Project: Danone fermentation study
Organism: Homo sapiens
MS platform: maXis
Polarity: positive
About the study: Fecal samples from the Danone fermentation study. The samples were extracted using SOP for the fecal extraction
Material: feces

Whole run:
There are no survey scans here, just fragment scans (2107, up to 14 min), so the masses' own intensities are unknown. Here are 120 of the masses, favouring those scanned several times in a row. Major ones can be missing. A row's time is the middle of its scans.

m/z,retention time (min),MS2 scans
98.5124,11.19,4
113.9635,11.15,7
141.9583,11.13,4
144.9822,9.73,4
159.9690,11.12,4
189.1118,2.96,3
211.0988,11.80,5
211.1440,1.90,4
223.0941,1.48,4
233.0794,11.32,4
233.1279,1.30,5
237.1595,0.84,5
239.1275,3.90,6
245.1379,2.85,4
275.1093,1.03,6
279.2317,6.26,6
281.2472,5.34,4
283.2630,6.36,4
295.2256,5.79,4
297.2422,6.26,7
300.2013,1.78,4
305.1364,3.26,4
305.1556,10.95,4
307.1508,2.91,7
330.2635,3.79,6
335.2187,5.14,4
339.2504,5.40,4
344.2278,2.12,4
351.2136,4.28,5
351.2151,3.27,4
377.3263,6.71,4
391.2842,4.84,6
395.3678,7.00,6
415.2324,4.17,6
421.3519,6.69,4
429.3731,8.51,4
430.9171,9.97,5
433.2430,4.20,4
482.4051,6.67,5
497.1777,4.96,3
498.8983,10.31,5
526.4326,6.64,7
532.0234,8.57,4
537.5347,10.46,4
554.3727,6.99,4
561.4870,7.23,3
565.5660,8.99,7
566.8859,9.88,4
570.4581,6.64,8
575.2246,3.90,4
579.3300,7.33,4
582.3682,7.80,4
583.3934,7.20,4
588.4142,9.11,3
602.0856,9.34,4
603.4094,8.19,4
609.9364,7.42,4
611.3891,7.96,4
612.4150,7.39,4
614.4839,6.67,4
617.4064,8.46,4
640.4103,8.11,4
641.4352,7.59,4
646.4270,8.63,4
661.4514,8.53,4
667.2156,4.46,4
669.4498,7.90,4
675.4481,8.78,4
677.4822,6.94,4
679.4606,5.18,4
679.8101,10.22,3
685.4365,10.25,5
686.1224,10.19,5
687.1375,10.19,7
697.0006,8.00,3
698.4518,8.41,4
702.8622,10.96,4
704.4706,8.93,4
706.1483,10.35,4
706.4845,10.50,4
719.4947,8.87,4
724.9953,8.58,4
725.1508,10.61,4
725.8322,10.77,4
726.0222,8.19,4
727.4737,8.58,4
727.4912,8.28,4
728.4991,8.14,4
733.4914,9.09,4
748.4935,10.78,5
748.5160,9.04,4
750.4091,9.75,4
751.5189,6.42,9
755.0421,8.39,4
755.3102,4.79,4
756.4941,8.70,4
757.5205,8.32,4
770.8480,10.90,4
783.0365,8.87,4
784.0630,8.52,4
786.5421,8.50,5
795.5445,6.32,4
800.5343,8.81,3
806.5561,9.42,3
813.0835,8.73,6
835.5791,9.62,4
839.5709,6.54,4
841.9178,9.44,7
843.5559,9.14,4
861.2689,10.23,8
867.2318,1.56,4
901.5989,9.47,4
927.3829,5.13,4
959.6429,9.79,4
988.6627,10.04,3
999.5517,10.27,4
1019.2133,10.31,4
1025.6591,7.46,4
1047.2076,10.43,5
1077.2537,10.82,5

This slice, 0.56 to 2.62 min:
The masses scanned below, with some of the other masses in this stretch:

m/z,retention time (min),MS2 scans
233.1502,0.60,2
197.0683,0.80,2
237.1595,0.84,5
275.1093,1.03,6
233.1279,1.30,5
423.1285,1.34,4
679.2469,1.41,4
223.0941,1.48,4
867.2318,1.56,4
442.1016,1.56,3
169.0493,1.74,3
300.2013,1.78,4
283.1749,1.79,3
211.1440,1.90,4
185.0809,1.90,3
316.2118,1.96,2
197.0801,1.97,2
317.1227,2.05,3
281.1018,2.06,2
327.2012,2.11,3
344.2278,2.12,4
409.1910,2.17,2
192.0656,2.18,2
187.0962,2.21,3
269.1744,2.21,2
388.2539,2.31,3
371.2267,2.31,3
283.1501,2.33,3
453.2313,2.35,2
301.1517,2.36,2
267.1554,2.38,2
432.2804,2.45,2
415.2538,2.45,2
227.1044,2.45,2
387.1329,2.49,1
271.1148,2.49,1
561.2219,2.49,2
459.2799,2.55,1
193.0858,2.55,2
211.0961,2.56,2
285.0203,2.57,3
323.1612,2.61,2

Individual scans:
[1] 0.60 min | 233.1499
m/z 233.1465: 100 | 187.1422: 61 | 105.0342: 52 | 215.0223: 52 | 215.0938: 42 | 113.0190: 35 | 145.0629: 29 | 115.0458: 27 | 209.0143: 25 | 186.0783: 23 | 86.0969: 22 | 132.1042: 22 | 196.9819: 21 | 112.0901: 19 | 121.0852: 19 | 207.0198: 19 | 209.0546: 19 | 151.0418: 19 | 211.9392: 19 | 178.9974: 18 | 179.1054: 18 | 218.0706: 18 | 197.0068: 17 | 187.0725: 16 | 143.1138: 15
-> Composition C10H21N2O4+; not identified further. A better scan would help confirm this.

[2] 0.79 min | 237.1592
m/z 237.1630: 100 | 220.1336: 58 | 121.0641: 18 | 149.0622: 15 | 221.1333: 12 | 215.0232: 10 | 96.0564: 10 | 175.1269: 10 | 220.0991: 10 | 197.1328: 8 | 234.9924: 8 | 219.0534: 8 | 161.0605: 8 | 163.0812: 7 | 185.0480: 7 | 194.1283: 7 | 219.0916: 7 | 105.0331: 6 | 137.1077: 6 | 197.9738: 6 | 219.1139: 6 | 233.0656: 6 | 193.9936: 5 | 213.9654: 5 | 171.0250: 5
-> Losses from the precursor: NH3 to 220.1336. Fragments with one fitting formula: 105.0331 C7H5O+. Formula: undetermined. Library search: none.

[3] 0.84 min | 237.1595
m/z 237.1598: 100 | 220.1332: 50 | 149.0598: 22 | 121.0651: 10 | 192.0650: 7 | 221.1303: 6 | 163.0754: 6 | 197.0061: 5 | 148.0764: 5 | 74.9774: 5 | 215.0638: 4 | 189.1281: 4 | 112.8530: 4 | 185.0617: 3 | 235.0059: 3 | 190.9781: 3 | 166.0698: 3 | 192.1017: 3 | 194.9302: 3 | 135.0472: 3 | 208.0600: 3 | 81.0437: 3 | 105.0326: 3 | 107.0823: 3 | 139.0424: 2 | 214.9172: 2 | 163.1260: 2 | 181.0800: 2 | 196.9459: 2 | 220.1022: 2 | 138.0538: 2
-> Likely formula C13H20N2O2 ([M+H]+, ion C13H21N2O2+). (p = 0.74).
Fragment ions: 81.0437 C4H5N2+ loss of C9H16O2 | 105.0326 C7H5O+ loss of C6H16N2O | 107.0823 C3H11N2O2+ loss of C10H10 | 121.0651 C8H9O+ loss of C5H12N2O | 138.0538 C7H8NO2+ loss of C6H13N | 148.0764 C9H10NO+ loss of C4H11NO | 149.0598 C9H9O2+ loss of C4H12N2 | 163.0754 C10H11O2+ loss of C3H10N2 | 192.1017 C11H14NO2+ loss of C2H7N | 220.1332 C13H18NO2+ loss of NH3 | 237.1598 C13H21N2O2+ (precursor)

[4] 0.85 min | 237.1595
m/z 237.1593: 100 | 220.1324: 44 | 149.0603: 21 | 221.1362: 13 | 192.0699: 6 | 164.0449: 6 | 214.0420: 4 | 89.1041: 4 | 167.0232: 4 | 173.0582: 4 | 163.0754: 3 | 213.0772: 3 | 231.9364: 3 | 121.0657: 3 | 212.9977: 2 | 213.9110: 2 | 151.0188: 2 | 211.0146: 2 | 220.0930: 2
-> Composition C13H21N2O2+; not identified further. A better scan would help confirm this. (p = 0.91).
Fragment ions: 149.0603 C9H9O2+ loss of C4H12N2 | 163.0754 C10H11O2+ loss of C3H10N2 | 220.1324 C13H18NO2+ loss of NH3 | 237.1593 C13H21N2O2+ (precursor)

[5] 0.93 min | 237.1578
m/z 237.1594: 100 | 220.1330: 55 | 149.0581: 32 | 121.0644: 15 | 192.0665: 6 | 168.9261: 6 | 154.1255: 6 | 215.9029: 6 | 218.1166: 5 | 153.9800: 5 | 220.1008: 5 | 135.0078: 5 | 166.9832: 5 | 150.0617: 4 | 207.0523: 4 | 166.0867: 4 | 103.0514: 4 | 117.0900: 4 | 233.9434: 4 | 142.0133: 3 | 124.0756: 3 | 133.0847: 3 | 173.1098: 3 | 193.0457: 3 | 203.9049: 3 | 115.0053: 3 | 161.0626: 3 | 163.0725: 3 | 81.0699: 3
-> Fragments with one fitting formula: 124.0756 C7H10NO+, 121.0644 C8H9O+. Formula: undetermined. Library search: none.

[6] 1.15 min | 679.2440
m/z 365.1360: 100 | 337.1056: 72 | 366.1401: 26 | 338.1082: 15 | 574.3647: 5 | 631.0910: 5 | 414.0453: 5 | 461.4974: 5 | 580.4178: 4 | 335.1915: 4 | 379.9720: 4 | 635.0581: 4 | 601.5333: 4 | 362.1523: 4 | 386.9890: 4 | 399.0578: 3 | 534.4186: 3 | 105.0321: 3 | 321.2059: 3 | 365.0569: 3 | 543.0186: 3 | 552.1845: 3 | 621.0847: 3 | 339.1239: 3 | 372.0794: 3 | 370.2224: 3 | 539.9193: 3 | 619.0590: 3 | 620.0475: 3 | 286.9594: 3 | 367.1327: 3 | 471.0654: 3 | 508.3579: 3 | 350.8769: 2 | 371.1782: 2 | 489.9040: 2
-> Tentative composition C35H35N8O5S+. A better scan would help confirm this. (p = 0.70).
Chance of each structure for C35H34N8O5S [M+H]+: [C-]#[N+]C(=Cc1cc2c(s1)-c1ccc(N(C)CCOC(=O)NCc3ccc(COc4nc(N)nc5nc[nH]c45)cc3)cc1C2(C)C)C(=O)OC, p=0.10 | COC(=O)C(C#N)=Cc1cc2c(s1)-c1ccc(N(C)CCOC(=O)NCc3ccc(COc4nc(N)nc5nc[nH]c45)cc3)cc1C2(C)C, p=0.04 | something else, p=0.86

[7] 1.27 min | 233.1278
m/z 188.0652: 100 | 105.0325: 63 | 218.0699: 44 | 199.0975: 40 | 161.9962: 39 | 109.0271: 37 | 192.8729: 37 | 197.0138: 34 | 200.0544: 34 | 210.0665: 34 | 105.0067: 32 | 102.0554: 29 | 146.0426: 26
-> Tentative composition C13H17N2O2+. A better scan would help confirm this.

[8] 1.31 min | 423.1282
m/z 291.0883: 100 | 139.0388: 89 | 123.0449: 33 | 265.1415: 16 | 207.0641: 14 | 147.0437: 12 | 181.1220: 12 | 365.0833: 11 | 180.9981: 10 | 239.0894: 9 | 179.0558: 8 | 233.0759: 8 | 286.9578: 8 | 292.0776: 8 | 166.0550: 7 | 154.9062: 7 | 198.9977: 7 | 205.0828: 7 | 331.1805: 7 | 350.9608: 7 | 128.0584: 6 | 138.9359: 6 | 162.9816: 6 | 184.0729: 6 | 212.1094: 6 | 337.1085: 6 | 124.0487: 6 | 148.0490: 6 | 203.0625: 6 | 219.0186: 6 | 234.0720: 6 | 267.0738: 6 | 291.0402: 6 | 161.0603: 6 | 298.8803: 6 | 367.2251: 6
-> Composition C20H23O10+; not identified further.

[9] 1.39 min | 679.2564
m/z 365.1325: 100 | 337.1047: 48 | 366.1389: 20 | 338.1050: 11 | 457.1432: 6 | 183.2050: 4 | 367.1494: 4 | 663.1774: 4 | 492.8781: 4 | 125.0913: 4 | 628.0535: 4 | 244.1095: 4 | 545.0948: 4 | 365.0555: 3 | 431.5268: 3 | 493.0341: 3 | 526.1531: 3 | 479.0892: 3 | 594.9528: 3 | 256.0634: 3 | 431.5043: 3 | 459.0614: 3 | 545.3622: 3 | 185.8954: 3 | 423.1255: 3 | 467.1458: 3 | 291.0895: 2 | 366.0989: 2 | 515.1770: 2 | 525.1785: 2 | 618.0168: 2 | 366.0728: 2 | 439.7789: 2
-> Formula only (level 4): C39H31FN8O3, [M+H]+.
Fragment ions: 337.1047 C16H13N6O3+ | 338.1050 C17H13FN5O2+ | 366.1389 C24H17FN3+ | 367.1494 C26H20FO+ | 457.1432 C32H17N4+

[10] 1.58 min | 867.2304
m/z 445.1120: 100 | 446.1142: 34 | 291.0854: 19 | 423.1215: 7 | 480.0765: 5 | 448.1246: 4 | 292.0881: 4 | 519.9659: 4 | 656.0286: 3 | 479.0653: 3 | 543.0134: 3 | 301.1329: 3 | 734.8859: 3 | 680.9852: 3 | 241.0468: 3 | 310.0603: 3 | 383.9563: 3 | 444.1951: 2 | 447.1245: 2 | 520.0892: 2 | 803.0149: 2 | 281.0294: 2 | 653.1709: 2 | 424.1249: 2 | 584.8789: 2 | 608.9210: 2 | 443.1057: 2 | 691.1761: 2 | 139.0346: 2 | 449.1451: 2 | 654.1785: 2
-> Composition C40H44NaO20+; not identified further. (p = 0.92). Class: Flavonoids.
Fragment ions: 291.0854 C15H15O6+ | 423.1215 C27H19O5+ | 445.1120 C22H21O10+

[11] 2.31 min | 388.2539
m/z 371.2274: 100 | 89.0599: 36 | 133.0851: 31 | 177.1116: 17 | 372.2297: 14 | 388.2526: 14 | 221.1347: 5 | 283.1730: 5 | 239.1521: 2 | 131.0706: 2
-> Octaethylene glycol, OCCOCCOCCOCCOCCOCCOCCOCCO; C16H34O9, [M+NH4]+. No standard was run. (p = 0.91). Class: Organooxygen compounds.
Chance of each structure for C16H34O9 [M+NH4]+: Octaethylene glycol, OCCOCCOCCOCCOCCOCCOCCOCCO, p=0.91 | something else, p=0.09
Fragment ions: 89.0599 C4H9O2+ (*CCOCCO) | 133.0851 C6H13O3+ (*CCOCCOCCO) | 177.1116 C8H17O4+ (*CCOCCOCCOCCO) | 371.2274 C16H35O9+ loss of NH3 | 388.2526 C16H38NO9+ (precursor)

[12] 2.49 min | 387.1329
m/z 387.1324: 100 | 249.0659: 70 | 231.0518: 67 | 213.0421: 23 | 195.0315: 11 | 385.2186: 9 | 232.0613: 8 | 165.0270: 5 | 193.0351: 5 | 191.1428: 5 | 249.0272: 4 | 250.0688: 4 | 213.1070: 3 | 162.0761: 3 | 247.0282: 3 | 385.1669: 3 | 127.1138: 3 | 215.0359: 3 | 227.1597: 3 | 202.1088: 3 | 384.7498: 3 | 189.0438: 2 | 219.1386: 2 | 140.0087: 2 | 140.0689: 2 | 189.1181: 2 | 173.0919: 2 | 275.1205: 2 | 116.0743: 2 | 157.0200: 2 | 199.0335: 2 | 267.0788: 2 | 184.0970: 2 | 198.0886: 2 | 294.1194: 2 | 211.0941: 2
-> Reads as metal adduct ion. (p = 0.60)

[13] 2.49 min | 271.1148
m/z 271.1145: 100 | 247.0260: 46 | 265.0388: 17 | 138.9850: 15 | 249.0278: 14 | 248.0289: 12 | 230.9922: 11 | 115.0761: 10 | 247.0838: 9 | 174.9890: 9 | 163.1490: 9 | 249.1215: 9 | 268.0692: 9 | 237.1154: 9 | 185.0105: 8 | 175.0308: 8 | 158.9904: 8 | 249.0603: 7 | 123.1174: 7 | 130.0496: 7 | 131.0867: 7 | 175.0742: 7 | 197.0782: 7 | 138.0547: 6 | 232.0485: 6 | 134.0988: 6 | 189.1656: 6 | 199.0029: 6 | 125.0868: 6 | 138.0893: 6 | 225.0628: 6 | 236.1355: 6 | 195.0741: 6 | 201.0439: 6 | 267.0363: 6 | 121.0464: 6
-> Tentative composition C11H20NaO6+. This spectrum alone may not be enough to confirm it.

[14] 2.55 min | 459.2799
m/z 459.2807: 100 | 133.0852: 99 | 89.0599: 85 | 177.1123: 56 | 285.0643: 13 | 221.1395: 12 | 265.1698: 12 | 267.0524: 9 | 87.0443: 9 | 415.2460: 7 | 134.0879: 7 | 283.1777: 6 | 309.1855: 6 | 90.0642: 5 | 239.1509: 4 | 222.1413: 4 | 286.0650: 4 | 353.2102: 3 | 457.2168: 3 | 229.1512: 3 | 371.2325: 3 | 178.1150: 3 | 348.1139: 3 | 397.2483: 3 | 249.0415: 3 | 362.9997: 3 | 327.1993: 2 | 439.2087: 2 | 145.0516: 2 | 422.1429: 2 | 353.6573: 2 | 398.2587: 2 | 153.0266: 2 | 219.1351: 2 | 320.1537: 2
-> [M+H]+ of C20H42O11, probably decaethylene glycol, OCCOCCOCCOCCOCCOCCOCCOCCOCCOCCO. (p = 0.73). Class: Organooxygen compounds. A better scan would help confirm this.
Chance of each structure for C20H42O11 [M+H]+: decaethylene glycol, OCCOCCOCCOCCOCCOCCOCCOCCOCCOCCO, p=0.73 | something else, p=0.27
Fragment ions: 87.0443 C4H7O2+ | 89.0599 C4H9O2+ (*CCOCCO) | 133.0852 C6H13O3+ (*CCOCCOCCO) | 177.1123 C8H17O4+ (*CCOCCOCCOCCO) | 459.2807 C20H43O11+ (precursor)

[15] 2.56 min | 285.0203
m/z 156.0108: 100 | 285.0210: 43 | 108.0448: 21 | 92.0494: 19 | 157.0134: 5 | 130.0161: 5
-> Level 2: Sulfachloropyridazine | C10H9ClN4O2S | [M+H]+ | Nc1ccc(S(=O)(=O)Nc2ccc(Cl)nn2)cc1 Could also be Sulfaclozine (Nc1ccc(S(=O)(=O)Nc2cncc(Cl)n2)cc1).
Fragment ions: 92.0494 C6H6N+ loss of C4H4ClN3O2S | 108.0448 C6H6NO+ loss of C4H4ClN3OS | 130.0161 C4H5ClN3+ loss of C6H5NO2S | 156.0108 C6H6NO2S+ loss of C4H4ClN3 | 285.0210 C10H10ClN4O2S+ (precursor)

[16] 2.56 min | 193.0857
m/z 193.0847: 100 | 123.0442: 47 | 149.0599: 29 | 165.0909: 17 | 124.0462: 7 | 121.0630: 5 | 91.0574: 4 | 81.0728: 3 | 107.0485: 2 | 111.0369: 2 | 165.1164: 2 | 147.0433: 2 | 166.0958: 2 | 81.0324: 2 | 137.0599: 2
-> Composition C11H13O3+; not identified further. (p = 1.00).
Fragment ions: 107.0485 C7H7O+ loss of C4H6O2 | 123.0442 C7H7O2+ loss of C4H6O | 147.0433 C9H7O2+ loss of C2H6O | 149.0599 C9H9O2+ loss of C2H4O | 165.0909 C10H13O2+ loss of CO | 193.0847 C11H13O3+ (precursor)

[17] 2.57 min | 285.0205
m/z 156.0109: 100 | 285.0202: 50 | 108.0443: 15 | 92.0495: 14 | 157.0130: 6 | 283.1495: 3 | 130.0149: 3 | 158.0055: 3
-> Sulfachloropyridazine, Nc1ccc(S(=O)(=O)Nc2ccc(Cl)nn2)cc1; C10H9ClN4O2S, [M+H]+. No standard was run. (p = 0.91). Class: Benzene and substituted derivatives.
Chance of each structure for C10H9ClN4O2S [M+H]+: Sulfachloropyridazine, Nc1ccc(S(=O)(=O)Nc2ccc(Cl)nn2)cc1, p=0.91 | Sulfaclozine, Nc1ccc(S(=O)(=O)Nc2cncc(Cl)n2)cc1, p=0.04 | something else, p=0.05
Fragment ions: 92.0495 C6H6N+ (*c1ccc(N)cc1) | 108.0443 C6H6NO+ loss of C4H4ClN3OS | 156.0109 C6H6NO2S+ (*S(=O)(=O)c1ccc(N)cc1) | 285.0202 C10H10ClN4O2S+ (precursor)

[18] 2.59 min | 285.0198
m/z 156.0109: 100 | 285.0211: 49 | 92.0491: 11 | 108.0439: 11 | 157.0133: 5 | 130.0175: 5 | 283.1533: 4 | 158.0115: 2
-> [M+H]+ of C10H9ClN4O2S, probably Sulfachloropyridazine, Nc1ccc(S(=O)(=O)Nc2ccc(Cl)nn2)cc1. (p = 0.89). Class: Benzene and substituted derivatives.
Chance of each structure for C10H9ClN4O2S [M+H]+: Sulfachloropyridazine, Nc1ccc(S(=O)(=O)Nc2ccc(Cl)nn2)cc1, p=0.89 | Sulfaclozine, Nc1ccc(S(=O)(=O)Nc2cncc(Cl)n2)cc1, p=0.04 | something else, p=0.07
Fragment ions: 92.0491 C6H6N+ (*c1ccc(N)cc1) | 108.0439 C6H6NO+ loss of C4H4ClN3OS | 156.0109 C6H6NO2S+ (*S(=O)(=O)c1ccc(N)cc1) | 285.0211 C10H10ClN4O2S+ (precursor)

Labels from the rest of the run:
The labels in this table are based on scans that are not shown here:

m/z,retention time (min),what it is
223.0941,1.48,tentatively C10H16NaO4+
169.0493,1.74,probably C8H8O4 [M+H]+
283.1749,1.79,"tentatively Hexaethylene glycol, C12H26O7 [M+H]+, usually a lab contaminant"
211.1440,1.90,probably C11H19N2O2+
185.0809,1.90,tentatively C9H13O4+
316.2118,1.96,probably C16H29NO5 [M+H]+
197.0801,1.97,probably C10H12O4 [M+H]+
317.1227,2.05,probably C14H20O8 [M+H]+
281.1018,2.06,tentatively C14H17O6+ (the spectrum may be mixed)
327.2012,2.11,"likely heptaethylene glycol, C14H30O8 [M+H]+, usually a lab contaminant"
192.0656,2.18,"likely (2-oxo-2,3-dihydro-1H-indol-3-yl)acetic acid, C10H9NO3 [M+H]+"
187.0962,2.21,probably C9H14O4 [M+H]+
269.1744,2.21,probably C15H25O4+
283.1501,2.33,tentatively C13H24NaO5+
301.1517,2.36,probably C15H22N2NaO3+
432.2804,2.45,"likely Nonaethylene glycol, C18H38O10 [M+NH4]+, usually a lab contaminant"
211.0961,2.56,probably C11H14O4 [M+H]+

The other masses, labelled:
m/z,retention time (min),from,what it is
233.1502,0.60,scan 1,probably C10H21N2O4+
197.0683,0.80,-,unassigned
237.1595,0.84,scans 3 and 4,probably C13H20N2O2 [M+H]+
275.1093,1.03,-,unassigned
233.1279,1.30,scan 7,tentatively C13H17N2O2+
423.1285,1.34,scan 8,probably C20H23O10+
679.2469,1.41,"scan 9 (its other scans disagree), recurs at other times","probably C39H31FN8O3 [M+H]+ (perhaps background, or a peak's tail)"
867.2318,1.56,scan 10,C40H44NaO20+
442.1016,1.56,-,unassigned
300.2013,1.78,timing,"probably [M+NH4]+ of the molecule that gives 283.1749 (tentatively Hexaethylene glycol), usually a lab contaminant"
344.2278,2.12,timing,"probably [M+NH4]+ of the molecule that gives 327.2012 (likely heptaethylene glycol), usually a lab contaminant"
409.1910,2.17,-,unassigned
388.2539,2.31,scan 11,"Octaethylene glycol, C16H34O9 [M+NH4]+, usually a lab contaminant"
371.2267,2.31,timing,"probably [M+H]+ of the molecule that gives 388.2539 (Octaethylene glycol), usually a lab contaminant"
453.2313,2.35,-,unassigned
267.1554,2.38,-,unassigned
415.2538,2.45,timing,"probably [M+H]+ of the molecule that gives 432.2804 (likely Nonaethylene glycol), usually a lab contaminant"
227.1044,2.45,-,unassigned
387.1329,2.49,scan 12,probably a metal adduct ion
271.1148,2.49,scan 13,tentatively C11H20NaO6+
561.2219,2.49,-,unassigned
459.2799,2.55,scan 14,"likely decaethylene glycol, C20H42O11 [M+H]+, usually a lab contaminant"
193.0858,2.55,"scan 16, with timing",probably [M+H-H2O]+ of the molecule that gives 211.0961 (C11H14O4)
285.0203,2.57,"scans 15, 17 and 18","putatively Sulfachloropyridazine or an isomer, C10H9ClN4O2S [M+H]+, often an added standard"
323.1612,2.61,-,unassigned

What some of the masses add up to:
- At 1.79 min, 2 masses probably come from one molecule, tentatively Hexaethylene glycol (C12H26O7), usually a lab contaminant: 283.1749 [M+H]+ and 300.2013 [M+NH4]+.
- At 2.11 min, 2 masses probably come from one molecule, likely heptaethylene glycol (C14H30O8), usually a lab contaminant: 327.2012 [M+H]+ and 344.2278 [M+NH4]+.
- At 2.31 min, 2 masses probably come from one molecule, Octaethylene glycol (C16H34O9), usually a lab contaminant: 388.2539 [M+NH4]+ and 371.2267 [M+H]+.
- At 2.45 min, 2 masses probably come from one molecule, likely Nonaethylene glycol (C18H38O10), usually a lab contaminant: 432.2804 [M+NH4]+ and 415.2538 [M+H]+.
- At 2.56 min, 2 masses probably come from one molecule, C11H14O4: 211.0961 [M+H]+ and 193.0858 [M+H-H2O]+.